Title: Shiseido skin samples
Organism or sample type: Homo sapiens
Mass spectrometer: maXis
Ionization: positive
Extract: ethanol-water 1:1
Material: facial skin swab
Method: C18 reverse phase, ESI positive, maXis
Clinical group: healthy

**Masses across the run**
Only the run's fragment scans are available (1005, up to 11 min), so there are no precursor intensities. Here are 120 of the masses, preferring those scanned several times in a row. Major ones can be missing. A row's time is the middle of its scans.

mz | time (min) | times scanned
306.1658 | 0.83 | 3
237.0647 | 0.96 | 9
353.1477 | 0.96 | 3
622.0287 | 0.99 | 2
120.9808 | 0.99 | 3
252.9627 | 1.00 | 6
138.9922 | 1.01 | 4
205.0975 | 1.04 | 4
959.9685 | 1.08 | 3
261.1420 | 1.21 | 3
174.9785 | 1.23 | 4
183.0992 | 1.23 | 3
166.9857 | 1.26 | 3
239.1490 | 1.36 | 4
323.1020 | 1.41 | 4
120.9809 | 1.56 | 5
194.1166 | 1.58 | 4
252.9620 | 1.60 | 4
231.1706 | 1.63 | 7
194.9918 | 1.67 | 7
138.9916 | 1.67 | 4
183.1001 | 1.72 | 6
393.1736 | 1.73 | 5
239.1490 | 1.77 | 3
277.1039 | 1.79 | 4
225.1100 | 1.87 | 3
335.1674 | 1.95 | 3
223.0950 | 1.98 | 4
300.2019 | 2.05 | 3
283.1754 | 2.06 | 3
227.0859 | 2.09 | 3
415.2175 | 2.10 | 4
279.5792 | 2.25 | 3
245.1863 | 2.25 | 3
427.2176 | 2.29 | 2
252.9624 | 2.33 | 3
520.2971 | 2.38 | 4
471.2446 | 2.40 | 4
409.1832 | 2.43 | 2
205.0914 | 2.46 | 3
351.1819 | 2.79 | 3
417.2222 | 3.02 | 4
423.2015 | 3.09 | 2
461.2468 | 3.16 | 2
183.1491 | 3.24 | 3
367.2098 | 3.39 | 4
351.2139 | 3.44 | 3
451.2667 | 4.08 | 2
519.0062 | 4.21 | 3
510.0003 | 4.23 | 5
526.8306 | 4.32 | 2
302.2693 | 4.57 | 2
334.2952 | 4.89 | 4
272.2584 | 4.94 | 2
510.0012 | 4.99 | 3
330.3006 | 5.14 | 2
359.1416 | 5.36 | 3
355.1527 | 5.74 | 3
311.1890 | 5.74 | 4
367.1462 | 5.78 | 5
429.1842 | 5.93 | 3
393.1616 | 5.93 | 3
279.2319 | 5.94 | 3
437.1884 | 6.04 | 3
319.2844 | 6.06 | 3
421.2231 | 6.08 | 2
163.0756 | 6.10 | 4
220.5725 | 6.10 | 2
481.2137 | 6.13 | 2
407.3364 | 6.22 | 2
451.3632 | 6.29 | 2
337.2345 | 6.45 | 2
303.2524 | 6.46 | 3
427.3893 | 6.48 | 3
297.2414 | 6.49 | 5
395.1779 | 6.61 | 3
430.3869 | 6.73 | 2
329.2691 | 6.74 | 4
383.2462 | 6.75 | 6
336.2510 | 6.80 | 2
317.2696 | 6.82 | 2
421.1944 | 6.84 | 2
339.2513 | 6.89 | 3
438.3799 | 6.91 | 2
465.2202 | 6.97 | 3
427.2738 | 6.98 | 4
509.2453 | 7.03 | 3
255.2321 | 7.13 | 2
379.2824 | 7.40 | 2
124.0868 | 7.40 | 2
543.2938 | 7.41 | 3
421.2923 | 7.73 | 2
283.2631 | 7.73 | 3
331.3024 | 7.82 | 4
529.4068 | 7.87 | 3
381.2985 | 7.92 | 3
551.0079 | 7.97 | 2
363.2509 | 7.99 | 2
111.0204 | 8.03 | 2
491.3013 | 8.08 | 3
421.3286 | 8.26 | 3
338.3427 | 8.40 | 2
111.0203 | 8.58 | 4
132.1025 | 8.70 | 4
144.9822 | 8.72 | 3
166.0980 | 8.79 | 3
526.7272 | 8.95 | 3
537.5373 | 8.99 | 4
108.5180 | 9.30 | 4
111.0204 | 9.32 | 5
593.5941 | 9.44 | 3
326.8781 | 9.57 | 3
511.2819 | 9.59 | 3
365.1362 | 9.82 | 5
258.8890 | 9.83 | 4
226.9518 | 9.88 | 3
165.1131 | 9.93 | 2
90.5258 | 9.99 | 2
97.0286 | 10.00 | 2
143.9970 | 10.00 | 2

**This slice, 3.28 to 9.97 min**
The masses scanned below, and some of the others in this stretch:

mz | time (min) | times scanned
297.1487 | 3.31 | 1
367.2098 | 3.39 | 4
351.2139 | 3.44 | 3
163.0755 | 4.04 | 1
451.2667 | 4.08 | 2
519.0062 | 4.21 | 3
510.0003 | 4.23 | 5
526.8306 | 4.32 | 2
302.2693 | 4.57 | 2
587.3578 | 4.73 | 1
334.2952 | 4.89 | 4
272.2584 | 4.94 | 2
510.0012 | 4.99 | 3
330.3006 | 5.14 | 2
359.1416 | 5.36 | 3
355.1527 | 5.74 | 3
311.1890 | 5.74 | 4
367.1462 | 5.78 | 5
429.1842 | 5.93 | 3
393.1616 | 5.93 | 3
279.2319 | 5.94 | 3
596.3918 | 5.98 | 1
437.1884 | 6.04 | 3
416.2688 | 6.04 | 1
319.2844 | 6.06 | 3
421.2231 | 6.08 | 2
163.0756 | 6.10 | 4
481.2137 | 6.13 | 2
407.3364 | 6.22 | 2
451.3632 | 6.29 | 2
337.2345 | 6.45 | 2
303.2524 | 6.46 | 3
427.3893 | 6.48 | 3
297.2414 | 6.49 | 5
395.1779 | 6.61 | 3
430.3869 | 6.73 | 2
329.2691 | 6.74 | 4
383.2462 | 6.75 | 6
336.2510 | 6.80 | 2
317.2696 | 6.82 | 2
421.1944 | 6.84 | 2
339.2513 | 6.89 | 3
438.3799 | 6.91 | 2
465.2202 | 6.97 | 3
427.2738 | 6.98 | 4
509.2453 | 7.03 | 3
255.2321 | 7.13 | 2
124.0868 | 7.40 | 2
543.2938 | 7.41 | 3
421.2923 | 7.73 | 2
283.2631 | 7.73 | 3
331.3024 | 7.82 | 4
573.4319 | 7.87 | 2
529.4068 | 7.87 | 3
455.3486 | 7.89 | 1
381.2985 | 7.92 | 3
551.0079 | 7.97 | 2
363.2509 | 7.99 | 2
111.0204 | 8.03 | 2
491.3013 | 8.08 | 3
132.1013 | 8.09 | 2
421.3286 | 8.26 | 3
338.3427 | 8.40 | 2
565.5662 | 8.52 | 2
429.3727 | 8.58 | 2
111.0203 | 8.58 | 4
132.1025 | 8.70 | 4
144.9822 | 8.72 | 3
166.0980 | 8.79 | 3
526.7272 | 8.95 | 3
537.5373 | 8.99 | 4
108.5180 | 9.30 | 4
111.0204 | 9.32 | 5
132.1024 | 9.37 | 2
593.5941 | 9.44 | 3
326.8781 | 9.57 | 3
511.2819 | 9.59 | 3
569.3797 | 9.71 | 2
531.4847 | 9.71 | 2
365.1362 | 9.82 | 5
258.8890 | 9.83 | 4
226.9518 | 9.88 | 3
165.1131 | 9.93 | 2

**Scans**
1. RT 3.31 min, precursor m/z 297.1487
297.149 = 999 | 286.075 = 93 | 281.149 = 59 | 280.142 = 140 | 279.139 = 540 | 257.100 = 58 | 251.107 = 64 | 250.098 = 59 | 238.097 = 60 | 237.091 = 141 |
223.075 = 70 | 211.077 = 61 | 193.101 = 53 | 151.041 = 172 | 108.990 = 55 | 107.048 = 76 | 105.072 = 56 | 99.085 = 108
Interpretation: Composition C19H21O3+; not identified further.
Fragment ions: m/z 105.072 C8H9+; m/z 107.048 C7H7O+; m/z 151.041 C8H7O3+; m/z 193.101 C15H13+; m/z 211.077 C14H11O2+ (loss of C5H10O); m/z 223.075 C15H11O2+ (loss of C4H10O); m/z 237.091 C16H13O2+ (loss of C3H8O); m/z 251.107 C17H15O2+ (loss of C2H6O); m/z 279.139 C19H19O2+ (loss of H2O); m/z 297.149 C19H21O3+ (precursor)
Candidates for C19H20O3 [M+H]+, with the chance of each: Cryptotanshinone, CC1COC2=C1C(=O)C(=O)c1c2ccc2c1CCCC2(C)C: 0.10; CC1CC2=C(O1)c1ccc3c(c1C(=O)C2=O)CCCC3(C)C: 0.04; Sageone, CC1COC2=C1C(=O)c1ccc3c(c1C2=O)CCCC3(C)C: 0.03; other: 0.83

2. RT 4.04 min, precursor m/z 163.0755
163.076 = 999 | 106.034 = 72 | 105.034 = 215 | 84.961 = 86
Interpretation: Composition C10H11O2+; not identified further. May be an in-source fragment.
Fragment ions: m/z 105.034 C7H5O+ (loss of C3H6O); m/z 163.076 C10H11O2+ (precursor)

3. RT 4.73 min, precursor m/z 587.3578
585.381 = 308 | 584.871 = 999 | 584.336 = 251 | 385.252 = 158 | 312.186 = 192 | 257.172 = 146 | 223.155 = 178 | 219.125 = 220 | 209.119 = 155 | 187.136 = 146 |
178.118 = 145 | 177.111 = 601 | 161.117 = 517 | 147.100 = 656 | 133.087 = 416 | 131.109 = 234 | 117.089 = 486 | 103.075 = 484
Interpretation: By mass alone: 131.109 C7H15O2+.

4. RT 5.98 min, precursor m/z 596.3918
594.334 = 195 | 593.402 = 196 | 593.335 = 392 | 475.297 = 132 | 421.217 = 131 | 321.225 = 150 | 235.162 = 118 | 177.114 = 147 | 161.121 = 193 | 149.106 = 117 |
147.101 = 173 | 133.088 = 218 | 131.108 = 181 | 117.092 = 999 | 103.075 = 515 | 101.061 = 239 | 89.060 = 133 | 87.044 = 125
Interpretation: By mass alone: 101.061 C5H9O2+, 89.060 C4H9O2+, 87.044 C4H7O2+.

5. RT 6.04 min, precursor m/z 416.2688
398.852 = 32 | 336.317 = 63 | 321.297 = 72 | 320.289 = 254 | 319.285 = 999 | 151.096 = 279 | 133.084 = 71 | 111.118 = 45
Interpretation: [M+NH4]+ of C18H38O7S; probably 2-[2-(2-dodecoxyethoxy)ethoxy]ethyl hydrogen sulfate, CCCCCCCCCCCCOCCOCCOCCOS(=O)(=O)O or a near isomer.
Fragment ions: m/z 111.118 C8H15+; m/z 133.084 C6H13O3+; m/z 151.096 C6H15O4+; m/z 319.285 C18H39O4+ (loss of H3NO3S)

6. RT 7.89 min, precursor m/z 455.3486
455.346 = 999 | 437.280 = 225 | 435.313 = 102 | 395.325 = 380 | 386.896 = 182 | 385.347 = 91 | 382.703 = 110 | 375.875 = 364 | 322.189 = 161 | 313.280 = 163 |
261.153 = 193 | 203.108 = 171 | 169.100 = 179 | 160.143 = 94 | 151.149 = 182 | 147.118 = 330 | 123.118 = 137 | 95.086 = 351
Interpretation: Precursor loses C2H4O2 to 395.325. By mass alone: 160.143 C7H18N3O+, 151.149 C11H19+, 123.118 C9H15+, 95.086 C7H11+.

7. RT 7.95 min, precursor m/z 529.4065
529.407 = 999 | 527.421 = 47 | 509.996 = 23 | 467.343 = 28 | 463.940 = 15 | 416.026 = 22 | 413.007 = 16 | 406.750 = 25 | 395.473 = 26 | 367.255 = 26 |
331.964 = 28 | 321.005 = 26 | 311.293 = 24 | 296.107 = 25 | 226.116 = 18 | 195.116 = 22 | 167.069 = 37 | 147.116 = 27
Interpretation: Composition C28H58NaO7+; not identified further. Another ion of the same compound would help confirm this.

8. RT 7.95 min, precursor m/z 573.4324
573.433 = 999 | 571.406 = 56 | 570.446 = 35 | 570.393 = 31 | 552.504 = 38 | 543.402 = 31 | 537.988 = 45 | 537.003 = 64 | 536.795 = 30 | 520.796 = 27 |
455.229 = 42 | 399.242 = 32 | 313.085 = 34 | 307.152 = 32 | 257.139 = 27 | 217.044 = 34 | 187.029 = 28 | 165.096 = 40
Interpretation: Best ion formula, uncertain: C30H62NaO8+. Another ion of the same compound would help confirm this.

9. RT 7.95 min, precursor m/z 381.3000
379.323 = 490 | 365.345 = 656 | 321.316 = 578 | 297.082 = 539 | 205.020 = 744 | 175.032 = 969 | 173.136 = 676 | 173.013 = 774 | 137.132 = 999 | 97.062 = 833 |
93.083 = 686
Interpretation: Best ion formula, uncertain: C21H42NaO4+. Another ion of the same compound would help confirm this.

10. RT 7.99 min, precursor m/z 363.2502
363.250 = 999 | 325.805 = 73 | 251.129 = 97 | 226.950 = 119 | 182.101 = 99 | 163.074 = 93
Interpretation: Best ion formula, uncertain: C22H35O4+. A better scan would help confirm this.

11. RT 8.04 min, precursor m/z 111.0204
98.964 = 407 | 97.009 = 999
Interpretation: Best ion formula, uncertain: C2H8O3P+. A better scan would help confirm this.

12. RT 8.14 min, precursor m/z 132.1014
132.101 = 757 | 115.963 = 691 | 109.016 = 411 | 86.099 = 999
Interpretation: Composition C6H14NO2+; not identified further.

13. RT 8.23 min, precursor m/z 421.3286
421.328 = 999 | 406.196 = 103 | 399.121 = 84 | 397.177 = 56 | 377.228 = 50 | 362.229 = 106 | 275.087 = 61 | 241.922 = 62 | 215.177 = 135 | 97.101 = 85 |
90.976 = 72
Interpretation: Best ion formula, uncertain: C24H46NaO4+. Another ion of the same compound would help confirm this.

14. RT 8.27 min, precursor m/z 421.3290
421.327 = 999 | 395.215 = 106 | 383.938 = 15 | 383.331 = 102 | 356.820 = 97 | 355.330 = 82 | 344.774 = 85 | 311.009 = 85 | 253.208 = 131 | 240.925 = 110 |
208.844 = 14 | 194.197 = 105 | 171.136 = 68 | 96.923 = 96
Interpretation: Best ion formula, uncertain: C24H46NaO4+. Another ion of the same compound would help confirm this.

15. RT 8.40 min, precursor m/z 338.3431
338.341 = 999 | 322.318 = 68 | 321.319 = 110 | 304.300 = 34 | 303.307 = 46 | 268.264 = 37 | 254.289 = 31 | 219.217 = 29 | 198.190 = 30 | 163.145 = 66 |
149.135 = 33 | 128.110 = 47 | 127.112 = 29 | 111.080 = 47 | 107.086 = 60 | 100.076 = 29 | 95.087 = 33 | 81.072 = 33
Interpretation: A weak lead: FA 22:1 amide, C22H43NO, [M+H]+.
Fragment ions: m/z 81.072 C6H9+; m/z 95.087 C7H11+; m/z 100.076 C5H10NO+; m/z 107.086 C8H11+; m/z 111.080 C7H11O+; m/z 127.112 C8H15O+; m/z 268.264 C17H34NO+ (loss of C5H10); m/z 303.307 C22H39+ (loss of H2O + NH3); m/z 304.300 C21H38N+; m/z 321.319 C22H41O+ (loss of NH3); m/z 338.341 C22H44NO+ (precursor)

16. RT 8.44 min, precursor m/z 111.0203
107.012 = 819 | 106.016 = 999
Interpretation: Best ion formula, uncertain: C2H8O3P+. A better scan would help confirm this.

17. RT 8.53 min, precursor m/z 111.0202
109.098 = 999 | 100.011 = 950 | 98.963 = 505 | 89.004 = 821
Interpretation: Best ion formula, uncertain: C2H8O3P+.

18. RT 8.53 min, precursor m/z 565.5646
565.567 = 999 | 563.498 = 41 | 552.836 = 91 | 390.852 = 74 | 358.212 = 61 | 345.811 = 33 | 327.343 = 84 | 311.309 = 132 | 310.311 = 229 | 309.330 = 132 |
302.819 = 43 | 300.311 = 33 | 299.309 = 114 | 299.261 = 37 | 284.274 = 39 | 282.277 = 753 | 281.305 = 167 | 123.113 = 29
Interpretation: [M+H]+ of C36H72N2O2; probably N-[2-(hexadecanoylamino)ethyl]octadecanamide, CCCCCCCCCCCCCCCCCC(=O)NCCNC(=O)CCCCCCCCCCCCCCC or a near isomer.
Fragment ions: m/z 282.277 C18H36NO+; m/z 299.309 C18H39N2O+; m/z 309.330 C20H41N2+; m/z 310.311 C20H40NO+; m/z 311.309 C19H39N2O+; m/z 565.567 C36H73N2O2+ (precursor)

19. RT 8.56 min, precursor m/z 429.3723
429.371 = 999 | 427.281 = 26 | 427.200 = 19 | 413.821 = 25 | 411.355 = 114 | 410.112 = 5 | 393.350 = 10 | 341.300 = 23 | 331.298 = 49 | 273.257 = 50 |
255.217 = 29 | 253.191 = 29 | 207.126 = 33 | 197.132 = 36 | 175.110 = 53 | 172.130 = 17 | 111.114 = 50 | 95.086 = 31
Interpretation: Best ion formula, uncertain: C29H49O2+. A better scan would help confirm this.

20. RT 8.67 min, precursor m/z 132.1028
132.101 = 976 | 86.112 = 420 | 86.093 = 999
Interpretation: Composition C6H14NO2+; not identified further. A better scan would help confirm this. Much of the strong signal is not assigned to this ion.

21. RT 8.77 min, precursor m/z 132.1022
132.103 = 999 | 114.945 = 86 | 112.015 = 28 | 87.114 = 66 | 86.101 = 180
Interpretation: Composition C6H14NO2+; not identified further.

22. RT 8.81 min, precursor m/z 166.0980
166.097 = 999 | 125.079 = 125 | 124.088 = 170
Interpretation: Ion C8H12N3O+, likely [M+H]+ of C8H11N3O; structure open.

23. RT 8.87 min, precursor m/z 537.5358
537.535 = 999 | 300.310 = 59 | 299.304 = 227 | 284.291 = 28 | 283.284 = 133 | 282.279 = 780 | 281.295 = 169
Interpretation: [M+H]+ of C34H68N2O2; a weak lead is N-[2-(hexadecanoylamino)ethyl]hexadecanamide, CCCCCCCCCCCCCCCC(=O)NCCNC(=O)CCCCCCCCCCCCCCC or something close to it.
Fragment ions: m/z 281.295 C18H37N2+; m/z 282.279 C18H36NO+; m/z 299.304 C18H39N2O+; m/z 537.535 C34H69N2O2+ (precursor)

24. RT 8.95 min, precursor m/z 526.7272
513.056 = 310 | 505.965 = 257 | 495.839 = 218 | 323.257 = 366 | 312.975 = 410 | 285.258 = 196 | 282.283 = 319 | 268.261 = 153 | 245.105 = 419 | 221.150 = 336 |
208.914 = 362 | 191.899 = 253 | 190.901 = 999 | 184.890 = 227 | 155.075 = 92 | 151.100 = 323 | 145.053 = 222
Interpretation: Reads as inorganic or metal-containing ion. A better scan would help confirm this.

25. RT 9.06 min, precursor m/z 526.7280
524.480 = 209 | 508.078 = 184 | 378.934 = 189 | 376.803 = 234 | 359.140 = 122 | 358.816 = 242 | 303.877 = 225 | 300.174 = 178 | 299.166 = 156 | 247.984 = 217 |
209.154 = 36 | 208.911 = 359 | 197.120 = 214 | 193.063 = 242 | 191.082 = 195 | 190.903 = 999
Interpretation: Reads as inorganic or metal-containing ion. A better scan would help confirm this.

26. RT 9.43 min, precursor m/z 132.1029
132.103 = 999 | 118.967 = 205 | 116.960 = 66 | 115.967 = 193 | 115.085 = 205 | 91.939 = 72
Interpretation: Best ion formula, uncertain: C6H14NO2+.

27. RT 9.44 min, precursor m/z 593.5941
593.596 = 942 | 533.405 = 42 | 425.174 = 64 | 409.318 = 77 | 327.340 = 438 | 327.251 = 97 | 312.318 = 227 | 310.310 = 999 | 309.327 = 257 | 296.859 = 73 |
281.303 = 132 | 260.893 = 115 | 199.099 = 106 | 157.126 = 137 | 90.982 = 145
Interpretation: Best ion formula, uncertain: C38H77N2O2+.
Fragment ions: m/z 309.327 C20H41N2+; m/z 310.310 C20H40NO+; m/z 327.340 C20H43N2O+; m/z 593.596 C38H77N2O2+ (precursor)
Candidates for C38H76N2O2 [M+H]+, with the chance of each: CCCCCCCCCCCCCCCCCC(=O)NCCNC(=O)CCCCCCCCCCCCCCCCC: 0.44; CC(C)CCCCCCCCCCCCCCC(=O)NCCNC(=O)CCCCCCCCCCCCCCC(C)C: 0.09; other: 0.47

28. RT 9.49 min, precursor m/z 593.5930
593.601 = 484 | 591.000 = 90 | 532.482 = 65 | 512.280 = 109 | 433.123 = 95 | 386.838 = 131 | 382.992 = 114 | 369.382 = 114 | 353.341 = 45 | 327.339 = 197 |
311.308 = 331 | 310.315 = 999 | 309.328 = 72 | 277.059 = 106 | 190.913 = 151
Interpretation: Best ion formula, uncertain: C38H77N2O2+. A better scan would help confirm this. Much of the strong signal is not assigned to this ion.

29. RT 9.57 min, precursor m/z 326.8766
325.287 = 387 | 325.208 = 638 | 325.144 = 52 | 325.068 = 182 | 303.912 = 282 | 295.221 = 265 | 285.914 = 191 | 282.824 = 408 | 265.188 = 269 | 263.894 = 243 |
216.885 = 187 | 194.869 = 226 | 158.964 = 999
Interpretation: Reads as inorganic or metal-containing ion. A better scan would help confirm this.

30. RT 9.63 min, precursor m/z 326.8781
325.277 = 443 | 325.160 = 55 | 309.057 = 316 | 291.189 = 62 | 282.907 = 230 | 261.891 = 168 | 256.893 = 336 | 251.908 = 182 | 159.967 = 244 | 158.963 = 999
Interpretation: Reads as inorganic or metal-containing ion. A better scan would help confirm this.

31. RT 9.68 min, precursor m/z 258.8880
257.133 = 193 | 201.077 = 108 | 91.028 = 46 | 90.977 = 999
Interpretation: Reads as inorganic or metal-containing ion. A better scan would help confirm this.

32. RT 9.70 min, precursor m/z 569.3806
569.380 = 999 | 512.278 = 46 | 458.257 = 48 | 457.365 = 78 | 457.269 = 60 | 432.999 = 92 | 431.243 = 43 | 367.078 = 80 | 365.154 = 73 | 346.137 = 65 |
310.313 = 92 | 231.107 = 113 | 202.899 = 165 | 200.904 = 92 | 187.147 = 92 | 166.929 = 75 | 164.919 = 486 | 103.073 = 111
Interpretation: Best ion formula, uncertain: C33H54NaO6+. Another ion of the same compound would help confirm this.

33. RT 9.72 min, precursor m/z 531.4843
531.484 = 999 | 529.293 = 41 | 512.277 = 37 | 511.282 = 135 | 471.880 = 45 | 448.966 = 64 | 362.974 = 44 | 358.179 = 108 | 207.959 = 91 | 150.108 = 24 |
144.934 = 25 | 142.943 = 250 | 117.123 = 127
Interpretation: Composition C32H64N2NaO2+; not identified further. Another ion of the same compound would help confirm this.

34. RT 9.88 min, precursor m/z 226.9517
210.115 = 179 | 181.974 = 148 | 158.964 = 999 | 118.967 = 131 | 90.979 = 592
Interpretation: Reads as salt cluster ion. A better scan would help confirm this.

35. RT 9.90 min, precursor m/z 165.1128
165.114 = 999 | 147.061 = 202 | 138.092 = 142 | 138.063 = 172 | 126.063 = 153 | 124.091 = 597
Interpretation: Composition C8H13N4+; not identified further. A better scan would help confirm this.

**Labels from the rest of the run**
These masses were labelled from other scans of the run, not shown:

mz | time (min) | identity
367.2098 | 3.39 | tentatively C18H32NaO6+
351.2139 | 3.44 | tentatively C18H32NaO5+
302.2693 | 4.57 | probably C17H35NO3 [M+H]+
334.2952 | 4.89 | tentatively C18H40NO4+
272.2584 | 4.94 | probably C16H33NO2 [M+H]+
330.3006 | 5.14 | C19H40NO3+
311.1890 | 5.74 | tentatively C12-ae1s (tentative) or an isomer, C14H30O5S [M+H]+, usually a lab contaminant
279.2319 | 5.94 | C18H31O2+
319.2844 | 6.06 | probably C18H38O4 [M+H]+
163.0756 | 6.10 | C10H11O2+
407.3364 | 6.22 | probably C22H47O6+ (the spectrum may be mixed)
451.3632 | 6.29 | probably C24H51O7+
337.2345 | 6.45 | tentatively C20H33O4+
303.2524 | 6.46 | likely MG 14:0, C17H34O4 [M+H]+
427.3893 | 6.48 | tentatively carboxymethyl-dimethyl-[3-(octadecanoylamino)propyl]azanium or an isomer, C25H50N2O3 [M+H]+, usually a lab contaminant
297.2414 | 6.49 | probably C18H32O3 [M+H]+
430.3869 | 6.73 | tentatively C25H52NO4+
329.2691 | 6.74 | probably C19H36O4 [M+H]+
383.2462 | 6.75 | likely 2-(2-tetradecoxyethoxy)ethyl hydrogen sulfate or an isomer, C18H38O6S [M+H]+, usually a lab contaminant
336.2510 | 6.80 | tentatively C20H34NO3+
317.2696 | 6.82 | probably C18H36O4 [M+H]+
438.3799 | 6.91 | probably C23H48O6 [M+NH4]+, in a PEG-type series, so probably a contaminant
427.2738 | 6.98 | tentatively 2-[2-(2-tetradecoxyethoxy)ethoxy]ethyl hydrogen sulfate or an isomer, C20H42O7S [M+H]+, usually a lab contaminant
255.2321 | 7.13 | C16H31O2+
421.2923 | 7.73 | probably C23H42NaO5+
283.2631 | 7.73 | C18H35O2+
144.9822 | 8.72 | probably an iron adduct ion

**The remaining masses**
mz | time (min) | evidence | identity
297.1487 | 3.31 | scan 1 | C19H21O3+
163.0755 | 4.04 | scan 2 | C10H11O2+
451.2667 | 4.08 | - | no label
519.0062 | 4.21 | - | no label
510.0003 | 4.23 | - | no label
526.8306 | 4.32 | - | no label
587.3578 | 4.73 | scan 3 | no label
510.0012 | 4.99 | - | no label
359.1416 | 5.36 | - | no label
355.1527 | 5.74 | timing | probably [M+2Na-H]+ of the molecule that gives 311.1890 (tentatively C12-ae1s (tentative) or an isomer), usually a lab contaminant
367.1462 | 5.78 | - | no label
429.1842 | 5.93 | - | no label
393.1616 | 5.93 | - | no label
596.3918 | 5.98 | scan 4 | no label
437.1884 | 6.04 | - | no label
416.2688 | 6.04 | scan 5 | likely 2-[2-(2-dodecoxyethoxy)ethoxy]ethyl hydrogen sulfate or an isomer, C18H38O7S [M+NH4]+, usually a lab contaminant
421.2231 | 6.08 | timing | probably [M+Na]+ of the molecule that gives 416.2688 (C18H38O7S), usually a lab contaminant
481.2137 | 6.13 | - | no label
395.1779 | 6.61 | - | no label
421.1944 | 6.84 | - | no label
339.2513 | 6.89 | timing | probably [M+Na]+ of the molecule that gives 317.2696 (C18H36O4)
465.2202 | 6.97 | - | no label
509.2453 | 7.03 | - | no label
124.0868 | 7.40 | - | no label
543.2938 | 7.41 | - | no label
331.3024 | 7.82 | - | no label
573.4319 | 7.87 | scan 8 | tentatively C30H62NaO8+
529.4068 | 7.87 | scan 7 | probably C28H58NaO7+
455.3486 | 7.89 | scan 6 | no label
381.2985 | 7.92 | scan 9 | tentatively C21H42NaO4+
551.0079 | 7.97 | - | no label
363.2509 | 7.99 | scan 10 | tentatively C22H35O4+
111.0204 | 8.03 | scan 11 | tentatively C2H8O3P+
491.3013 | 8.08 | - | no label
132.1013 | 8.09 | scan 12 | probably C6H14NO2+
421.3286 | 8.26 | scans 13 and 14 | tentatively C24H46NaO4+
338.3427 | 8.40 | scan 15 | tentatively FA 22:1 amide, C22H43NO [M+H]+, usually a lab contaminant
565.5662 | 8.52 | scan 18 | likely N-[2-(hexadecanoylamino)ethyl]octadecanamide or an isomer, C36H72N2O2 [M+H]+, usually a lab contaminant
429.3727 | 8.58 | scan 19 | tentatively C29H49O2+
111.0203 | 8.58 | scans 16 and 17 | tentatively C2H8O3P+
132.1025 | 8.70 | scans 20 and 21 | probably C6H14NO2+ (the spectrum may be mixed)
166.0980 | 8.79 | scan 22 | probably C8H11N3O [M+H]+
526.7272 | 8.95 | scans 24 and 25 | probably an inorganic or metal-containing ion
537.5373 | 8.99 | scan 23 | tentatively N-[2-(hexadecanoylamino)ethyl]hexadecanamide or an isomer, C34H68N2O2 [M+H]+, usually a lab contaminant
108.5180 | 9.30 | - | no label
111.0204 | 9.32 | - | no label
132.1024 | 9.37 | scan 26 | tentatively C6H14NO2+
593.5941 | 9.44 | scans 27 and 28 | tentatively C38H77N2O2+
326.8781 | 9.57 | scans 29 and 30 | probably an inorganic or metal-containing ion
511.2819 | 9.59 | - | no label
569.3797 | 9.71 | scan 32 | tentatively C33H54NaO6+
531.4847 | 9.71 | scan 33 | probably C32H64N2NaO2+
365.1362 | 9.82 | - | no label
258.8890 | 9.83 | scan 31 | probably an inorganic or metal-containing ion
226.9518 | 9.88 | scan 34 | probably a salt cluster ion
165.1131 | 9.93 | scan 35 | probably C8H13N4+

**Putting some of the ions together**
- At 5.74 min, 2 masses probably come from one molecule, tentatively C12-ae1s (tentative) or an isomer (C14H30O5S), usually a lab contaminant: 311.1890 [M+H]+ and 355.1527 [M+2Na-H]+.
- At 6.04 min, 2 masses probably come from one molecule, likely 2-[2-(2-dodecoxyethoxy)ethoxy]ethyl hydrogen sulfate or an isomer (C18H38O7S), usually a lab contaminant: 416.2688 [M+NH4]+ and 421.2231 [M+Na]+.
- At 6.82 min, 2 masses probably come from one molecule, C18H36O4: 317.2696 [M+H]+ and 339.2513 [M+Na]+.